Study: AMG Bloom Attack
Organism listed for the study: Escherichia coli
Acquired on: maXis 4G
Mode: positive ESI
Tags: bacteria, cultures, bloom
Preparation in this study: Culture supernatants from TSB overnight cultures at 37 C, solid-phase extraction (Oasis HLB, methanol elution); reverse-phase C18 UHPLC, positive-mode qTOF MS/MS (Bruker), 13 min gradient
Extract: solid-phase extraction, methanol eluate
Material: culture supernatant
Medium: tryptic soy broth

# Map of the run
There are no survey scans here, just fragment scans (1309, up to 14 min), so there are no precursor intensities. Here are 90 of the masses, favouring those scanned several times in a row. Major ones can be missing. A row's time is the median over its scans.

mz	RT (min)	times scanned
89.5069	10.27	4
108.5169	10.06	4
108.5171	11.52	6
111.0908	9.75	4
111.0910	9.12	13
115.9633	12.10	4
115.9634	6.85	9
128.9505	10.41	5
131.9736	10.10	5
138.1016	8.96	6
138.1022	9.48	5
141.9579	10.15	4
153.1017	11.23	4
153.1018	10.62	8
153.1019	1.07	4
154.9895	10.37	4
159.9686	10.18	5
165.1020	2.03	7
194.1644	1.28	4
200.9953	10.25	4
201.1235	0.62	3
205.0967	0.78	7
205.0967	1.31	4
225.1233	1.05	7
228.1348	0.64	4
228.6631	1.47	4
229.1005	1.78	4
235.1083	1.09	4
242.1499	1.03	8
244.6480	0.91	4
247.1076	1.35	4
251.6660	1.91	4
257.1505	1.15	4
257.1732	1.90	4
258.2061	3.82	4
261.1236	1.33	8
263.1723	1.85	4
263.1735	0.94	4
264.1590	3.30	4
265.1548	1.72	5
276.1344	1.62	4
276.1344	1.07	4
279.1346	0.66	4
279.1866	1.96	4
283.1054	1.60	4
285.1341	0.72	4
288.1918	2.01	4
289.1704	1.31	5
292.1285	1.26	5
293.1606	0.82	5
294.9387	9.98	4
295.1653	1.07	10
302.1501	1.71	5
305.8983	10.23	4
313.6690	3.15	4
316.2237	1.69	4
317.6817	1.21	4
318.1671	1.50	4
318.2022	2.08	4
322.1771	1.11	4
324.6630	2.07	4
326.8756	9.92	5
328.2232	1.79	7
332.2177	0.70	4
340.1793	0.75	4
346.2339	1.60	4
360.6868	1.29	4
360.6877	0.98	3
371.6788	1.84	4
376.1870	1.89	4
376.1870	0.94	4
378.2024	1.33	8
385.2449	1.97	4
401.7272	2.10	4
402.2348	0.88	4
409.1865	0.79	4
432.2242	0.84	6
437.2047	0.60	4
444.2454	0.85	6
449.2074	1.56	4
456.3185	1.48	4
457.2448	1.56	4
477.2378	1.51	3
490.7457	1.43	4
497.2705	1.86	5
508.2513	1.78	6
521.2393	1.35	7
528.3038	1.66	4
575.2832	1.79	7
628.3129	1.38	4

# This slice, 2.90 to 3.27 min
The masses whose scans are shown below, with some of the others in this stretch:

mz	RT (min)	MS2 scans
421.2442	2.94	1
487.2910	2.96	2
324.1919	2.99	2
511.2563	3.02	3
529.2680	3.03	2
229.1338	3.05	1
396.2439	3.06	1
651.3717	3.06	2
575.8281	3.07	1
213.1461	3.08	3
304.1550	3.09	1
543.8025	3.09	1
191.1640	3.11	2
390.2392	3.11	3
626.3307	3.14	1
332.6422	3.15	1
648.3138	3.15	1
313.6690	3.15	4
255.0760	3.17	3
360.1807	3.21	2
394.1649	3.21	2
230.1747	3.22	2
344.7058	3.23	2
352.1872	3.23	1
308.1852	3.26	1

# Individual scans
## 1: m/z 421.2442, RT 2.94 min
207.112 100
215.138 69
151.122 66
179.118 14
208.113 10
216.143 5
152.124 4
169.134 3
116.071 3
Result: C21H33N4O5+; most likely C21H32N4O5 as [M+H]+. No structure assigned. Class: Carboxylic acids and derivatives.
Fragment ions: 215.138: C10H19N2O3+; 207.112: C11H15N2O2+; 179.118: C10H15N2O+; 151.122: C9H15N2+

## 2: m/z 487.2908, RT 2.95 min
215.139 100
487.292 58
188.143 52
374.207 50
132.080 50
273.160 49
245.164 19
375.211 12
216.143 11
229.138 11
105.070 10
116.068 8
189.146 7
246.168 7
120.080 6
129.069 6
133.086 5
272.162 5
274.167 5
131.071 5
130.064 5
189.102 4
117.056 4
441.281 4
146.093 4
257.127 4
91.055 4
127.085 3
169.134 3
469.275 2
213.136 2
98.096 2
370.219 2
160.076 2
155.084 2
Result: C26H39N4O5+; most likely C26H38N4O5 as [M+H]+. No structure assigned.
Fragment ions: 487.292: C26H39N4O5+ precursor; 441.281: C25H37N4O3+ (CH2O2 lost); 273.160: C16H21N2O2+; 272.162: C17H22NO2+; 245.164: C15H21N2O+; 215.139: C10H19N2O3+; 189.102: C11H13N2O+; 188.143: C13H18N+; 132.080: C9H10N+; 131.071: C6H11O3+; 130.064: C9H8N+; 129.069: C10H9+; 120.080: C8H10N+; 105.070: C8H9+

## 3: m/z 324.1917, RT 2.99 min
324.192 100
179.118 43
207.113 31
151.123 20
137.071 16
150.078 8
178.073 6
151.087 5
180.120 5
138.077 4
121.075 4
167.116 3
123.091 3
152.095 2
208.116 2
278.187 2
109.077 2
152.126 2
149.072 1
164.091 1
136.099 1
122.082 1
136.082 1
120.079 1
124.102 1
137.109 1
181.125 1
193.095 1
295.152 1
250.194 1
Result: C16H26N3O4+; most likely C16H25N3O4 as [M+H]+. No structure assigned. Class: Carboxylic acids and derivatives.
Fragment ions: 324.192: C16H26N3O4+ precursor; 278.187: C15H24N3O2+ (CH2O2 lost); 207.113: C11H15N2O2+ (C5H11NO2 lost); 179.118: C10H15N2O+ (C6H11NO3 lost); 167.116: C9H15N2O+ (C7H11NO3 lost); 151.123: C9H15N2+ (C7H11NO4 lost); 151.087: C8H11N2O+ (C8H15NO3 lost); 137.071: C7H9N2O+ (C9H17NO3 lost); 123.091: C7H11N2+; 121.075: C7H9N2+

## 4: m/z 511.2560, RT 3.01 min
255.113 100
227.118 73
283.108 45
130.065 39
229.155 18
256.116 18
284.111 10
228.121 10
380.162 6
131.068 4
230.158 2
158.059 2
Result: C27H35N4O6+; most likely C27H34N4O6 as [M+H]+. No structure assigned.
Fragment ions: 283.108: C16H15N2O3+; 255.113: C15H15N2O2+; 229.155: C11H21N2O3+; 227.118: C14H15N2O+; 130.065: C9H8N+

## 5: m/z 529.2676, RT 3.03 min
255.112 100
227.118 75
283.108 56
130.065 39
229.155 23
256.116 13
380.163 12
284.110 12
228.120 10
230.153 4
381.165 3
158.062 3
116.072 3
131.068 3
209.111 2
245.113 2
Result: The ion is C27H37N4O7+. Another ion of the same compound would help confirm this.
Fragment ions: 380.163: C26H22NO2+; 255.112: C15H15N2O2+; 229.155: C11H21N2O3+; 227.118: C14H15N2O+; 130.065: C9H8N+

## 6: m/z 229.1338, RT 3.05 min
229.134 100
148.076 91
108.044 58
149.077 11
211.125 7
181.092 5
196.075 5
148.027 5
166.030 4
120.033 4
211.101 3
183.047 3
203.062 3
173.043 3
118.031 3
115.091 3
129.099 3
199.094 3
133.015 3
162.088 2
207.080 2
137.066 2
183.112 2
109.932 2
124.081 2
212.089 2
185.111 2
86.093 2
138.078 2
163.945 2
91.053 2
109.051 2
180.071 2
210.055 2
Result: C14H17N2O+; most likely C14H16N2O as [M+H]+. No structure assigned. A better scan would help confirm this.
Fragment ions: 229.134: C14H17N2O+ precursor; 148.076: C9H10NO+ (C5H7N lost); 108.044: C6H6NO+ (C8H11N lost)

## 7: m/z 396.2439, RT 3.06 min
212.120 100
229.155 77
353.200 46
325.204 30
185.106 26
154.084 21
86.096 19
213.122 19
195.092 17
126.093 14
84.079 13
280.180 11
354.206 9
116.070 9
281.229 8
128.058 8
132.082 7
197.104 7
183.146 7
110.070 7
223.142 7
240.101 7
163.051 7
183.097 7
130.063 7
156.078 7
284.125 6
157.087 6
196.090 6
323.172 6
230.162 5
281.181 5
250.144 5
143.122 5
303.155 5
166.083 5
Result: Low-mass fragments fit 116.070 C5H10NO2+, 86.096 C5H12N+.

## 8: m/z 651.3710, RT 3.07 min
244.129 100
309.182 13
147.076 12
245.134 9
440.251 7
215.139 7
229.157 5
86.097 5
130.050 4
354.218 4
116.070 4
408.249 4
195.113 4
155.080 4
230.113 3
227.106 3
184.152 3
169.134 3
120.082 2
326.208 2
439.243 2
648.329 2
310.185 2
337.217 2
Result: C31H51N6O9+; most likely C31H50N6O9 as [M+H]+. No structure assigned.
Fragment ions: 244.129: C10H18N3O4+; 229.157: C16H21O+; 215.139: C10H19N2O3+; 147.076: C5H11N2O3+; 130.050: C5H8NO3+; 116.070: C5H10NO2+; 86.097: C5H12N+

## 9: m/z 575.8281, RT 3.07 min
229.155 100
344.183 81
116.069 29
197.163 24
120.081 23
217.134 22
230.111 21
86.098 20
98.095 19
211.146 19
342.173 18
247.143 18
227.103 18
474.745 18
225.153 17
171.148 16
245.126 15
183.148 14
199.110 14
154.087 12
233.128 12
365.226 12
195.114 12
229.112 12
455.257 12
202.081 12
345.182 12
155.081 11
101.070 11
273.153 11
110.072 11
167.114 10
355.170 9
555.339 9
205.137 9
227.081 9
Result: Low-mass fragments fit 116.069 C5H10NO2+, 101.070 C4H9N2O+, 98.095 C6H12N+.

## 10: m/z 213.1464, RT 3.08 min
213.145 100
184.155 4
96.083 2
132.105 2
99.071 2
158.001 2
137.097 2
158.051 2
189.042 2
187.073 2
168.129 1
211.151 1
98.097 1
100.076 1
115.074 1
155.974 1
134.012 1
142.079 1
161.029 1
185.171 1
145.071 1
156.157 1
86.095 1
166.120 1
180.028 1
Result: Low-mass fragments fit 137.097 C9H13O+.

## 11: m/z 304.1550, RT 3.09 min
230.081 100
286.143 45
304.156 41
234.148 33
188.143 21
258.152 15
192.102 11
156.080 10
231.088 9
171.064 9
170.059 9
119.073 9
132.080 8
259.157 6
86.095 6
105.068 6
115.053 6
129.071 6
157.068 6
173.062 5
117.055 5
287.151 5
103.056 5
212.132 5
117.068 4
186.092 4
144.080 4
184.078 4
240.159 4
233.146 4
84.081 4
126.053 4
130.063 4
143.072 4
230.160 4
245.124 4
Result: C17H22NO4+; most likely C17H21NO4 as [M+H]+. No structure assigned.
Fragment ions: 304.156: C17H22NO4+ precursor; 286.143: C17H20NO3+ (H2O lost); 234.148: C14H20NO2+ (C3H2O2 lost); 230.081: C13H12NO3+ (C4H10O lost); 192.102: C11H14NO2+ (C6H8O2 lost); 188.143: C13H18N+ (C4H4O4 lost); 186.092: C12H12NO+ (C5H10O3 lost); 171.064: C8H11O4+ (C9H11N lost); 170.059: C11H8NO+ (C6H14O3 lost); 156.080: C11H10N+ (C6H12O4 lost); 144.080: C10H10N+ (C7H12O4 lost); 132.080: C9H10N+ (C8H12O4 lost); 117.068: C9H9+ (C8H13NO4 lost); 117.055: C5H9O3+ (C12H13NO lost); 115.053: C9H7+ (C8H15NO4 lost); 86.095: C5H12N+

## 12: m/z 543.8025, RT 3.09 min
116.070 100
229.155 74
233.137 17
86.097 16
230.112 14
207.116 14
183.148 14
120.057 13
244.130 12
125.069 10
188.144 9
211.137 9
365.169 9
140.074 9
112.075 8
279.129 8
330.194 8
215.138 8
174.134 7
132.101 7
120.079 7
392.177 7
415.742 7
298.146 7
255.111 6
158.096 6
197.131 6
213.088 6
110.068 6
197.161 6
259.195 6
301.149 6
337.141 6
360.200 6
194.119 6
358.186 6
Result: Low-mass fragments fit 116.070 C5H10NO2+, 86.097 C5H12N+.

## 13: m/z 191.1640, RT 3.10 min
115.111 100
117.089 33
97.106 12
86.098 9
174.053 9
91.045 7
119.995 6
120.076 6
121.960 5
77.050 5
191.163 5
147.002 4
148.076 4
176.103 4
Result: Best ion formula, uncertain: C10H23O3+.
Fragment ions: 191.163: C10H23O3+ precursor; 117.089: C6H13O2+ (C4H10O lost); 115.111: C7H15O+ (C3H8O2 lost)

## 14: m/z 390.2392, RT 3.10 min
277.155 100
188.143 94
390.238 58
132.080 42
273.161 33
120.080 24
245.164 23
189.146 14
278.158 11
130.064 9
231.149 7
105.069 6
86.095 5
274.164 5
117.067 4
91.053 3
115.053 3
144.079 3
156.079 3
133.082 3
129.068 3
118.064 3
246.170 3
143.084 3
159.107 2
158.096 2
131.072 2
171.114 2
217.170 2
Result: Best ion formula, uncertain: C21H32N3O4+.
Fragment ions: 390.238: C21H32N3O4+ precursor; 273.161: C16H21N2O2+ (C5H11NO2 lost); 245.164: C15H21N2O+ (C6H11NO3 lost); 231.149: C14H19N2O+ (C7H13NO3 lost); 188.143: C13H18N+; 132.080: C9H10N+; 130.064: C9H8N+; 120.080: C8H10N+; 105.069: C8H9+; 86.095: C5H12N+

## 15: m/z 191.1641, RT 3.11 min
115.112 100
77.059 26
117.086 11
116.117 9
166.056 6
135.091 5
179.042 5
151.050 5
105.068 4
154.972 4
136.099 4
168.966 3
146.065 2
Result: C10H23O3+; most likely C10H22O3 as [M+H]+. No structure assigned. Class: Organooxygen compounds. A better scan would help confirm this.
Fragment ions: 115.112: C7H15O+ (C3H8O2 lost); 77.059: C3H9O2+ (C7H14O lost)

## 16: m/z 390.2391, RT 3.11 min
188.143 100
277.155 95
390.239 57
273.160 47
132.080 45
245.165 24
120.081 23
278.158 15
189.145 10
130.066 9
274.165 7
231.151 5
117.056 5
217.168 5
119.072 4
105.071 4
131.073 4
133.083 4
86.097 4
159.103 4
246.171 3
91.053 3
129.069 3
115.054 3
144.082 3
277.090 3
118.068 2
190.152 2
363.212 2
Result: Best ion formula, uncertain: C21H32N3O4+.
Fragment ions: 390.239: C21H32N3O4+ precursor; 273.160: C16H21N2O2+ (C5H11NO2 lost); 245.165: C15H21N2O+ (C6H11NO3 lost); 217.168: C14H21N2+ (C7H11NO4 lost); 188.143: C13H18N+; 132.080: C9H10N+; 130.066: C9H8N+; 120.081: C8H10N+; 105.071: C8H9+

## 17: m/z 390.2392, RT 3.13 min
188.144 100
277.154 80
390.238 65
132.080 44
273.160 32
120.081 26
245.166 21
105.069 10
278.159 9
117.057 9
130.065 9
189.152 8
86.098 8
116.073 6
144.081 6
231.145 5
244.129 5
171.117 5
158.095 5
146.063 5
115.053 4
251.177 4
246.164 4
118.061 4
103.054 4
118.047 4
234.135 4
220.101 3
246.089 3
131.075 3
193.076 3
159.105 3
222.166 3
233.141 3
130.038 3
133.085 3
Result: Best ion formula, uncertain: C21H32N3O4+.
Fragment ions: 390.238: C21H32N3O4+ precursor; 277.154: C15H21N2O3+ (C6H11NO lost); 273.160: C16H21N2O2+ (C5H11NO2 lost); 245.166: C15H21N2O+ (C6H11NO3 lost); 244.129: C10H18N3O4+ (C11H14 lost); 188.144: C13H18N+; 171.117: C13H15+; 158.095: C11H12N+; 144.081: C10H10N+; 132.080: C9H10N+; 130.065: C9H8N+; 120.081: C8H10N+; 115.053: C9H7+; 105.069: C8H9+; 86.098: C5H12N+

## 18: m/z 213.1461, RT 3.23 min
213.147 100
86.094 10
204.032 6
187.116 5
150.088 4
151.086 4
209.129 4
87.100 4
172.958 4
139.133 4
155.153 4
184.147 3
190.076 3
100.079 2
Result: Elutes with scan 15, and together they fit one molecule, C10H22O3, as [M+H]+ there and [M+Na]+ here. So this ion is probably C10H22NaO3+.

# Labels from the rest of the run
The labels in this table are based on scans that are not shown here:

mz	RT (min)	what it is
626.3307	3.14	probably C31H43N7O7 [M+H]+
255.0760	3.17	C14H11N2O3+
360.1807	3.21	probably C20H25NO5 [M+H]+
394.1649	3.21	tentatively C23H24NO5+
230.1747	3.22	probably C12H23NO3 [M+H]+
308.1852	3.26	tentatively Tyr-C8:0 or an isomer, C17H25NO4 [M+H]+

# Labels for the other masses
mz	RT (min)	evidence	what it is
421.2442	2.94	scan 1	probably C21H32N4O5 [M+H]+
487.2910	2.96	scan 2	probably C26H38N4O5 [M+H]+
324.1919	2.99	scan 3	probably C16H25N3O4 [M+H]+
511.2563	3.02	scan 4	probably C27H34N4O6 [M+H]+
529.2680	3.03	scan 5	probably C27H37N4O7+
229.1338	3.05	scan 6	probably C14H16N2O [M+H]+
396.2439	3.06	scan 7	unknown
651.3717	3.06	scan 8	probably C31H50N6O9 [M+H]+
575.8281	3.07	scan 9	unknown
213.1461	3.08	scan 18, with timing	probably [M+Na]+ of the molecule that gives 191.1640 (C10H22O3)
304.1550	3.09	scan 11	probably C17H21NO4 [M+H]+
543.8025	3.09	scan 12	unknown
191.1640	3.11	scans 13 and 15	probably C10H22O3 [M+H]+
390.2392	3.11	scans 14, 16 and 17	tentatively C21H32N3O4+
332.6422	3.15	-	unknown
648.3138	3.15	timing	probably [M+Na]+ of the molecule that gives 626.3307 (C31H43N7O7)
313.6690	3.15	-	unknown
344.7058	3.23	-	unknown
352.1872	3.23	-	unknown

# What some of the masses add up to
- At 3.11 min, 2 masses probably come from one molecule, C10H22O3: 191.1640 [M+H]+ and 213.1461 [M+Na]+.
- At 3.14 min, 2 masses probably come from one molecule, C31H43N7O7: 626.3307 [M+H]+ and 648.3138 [M+Na]+.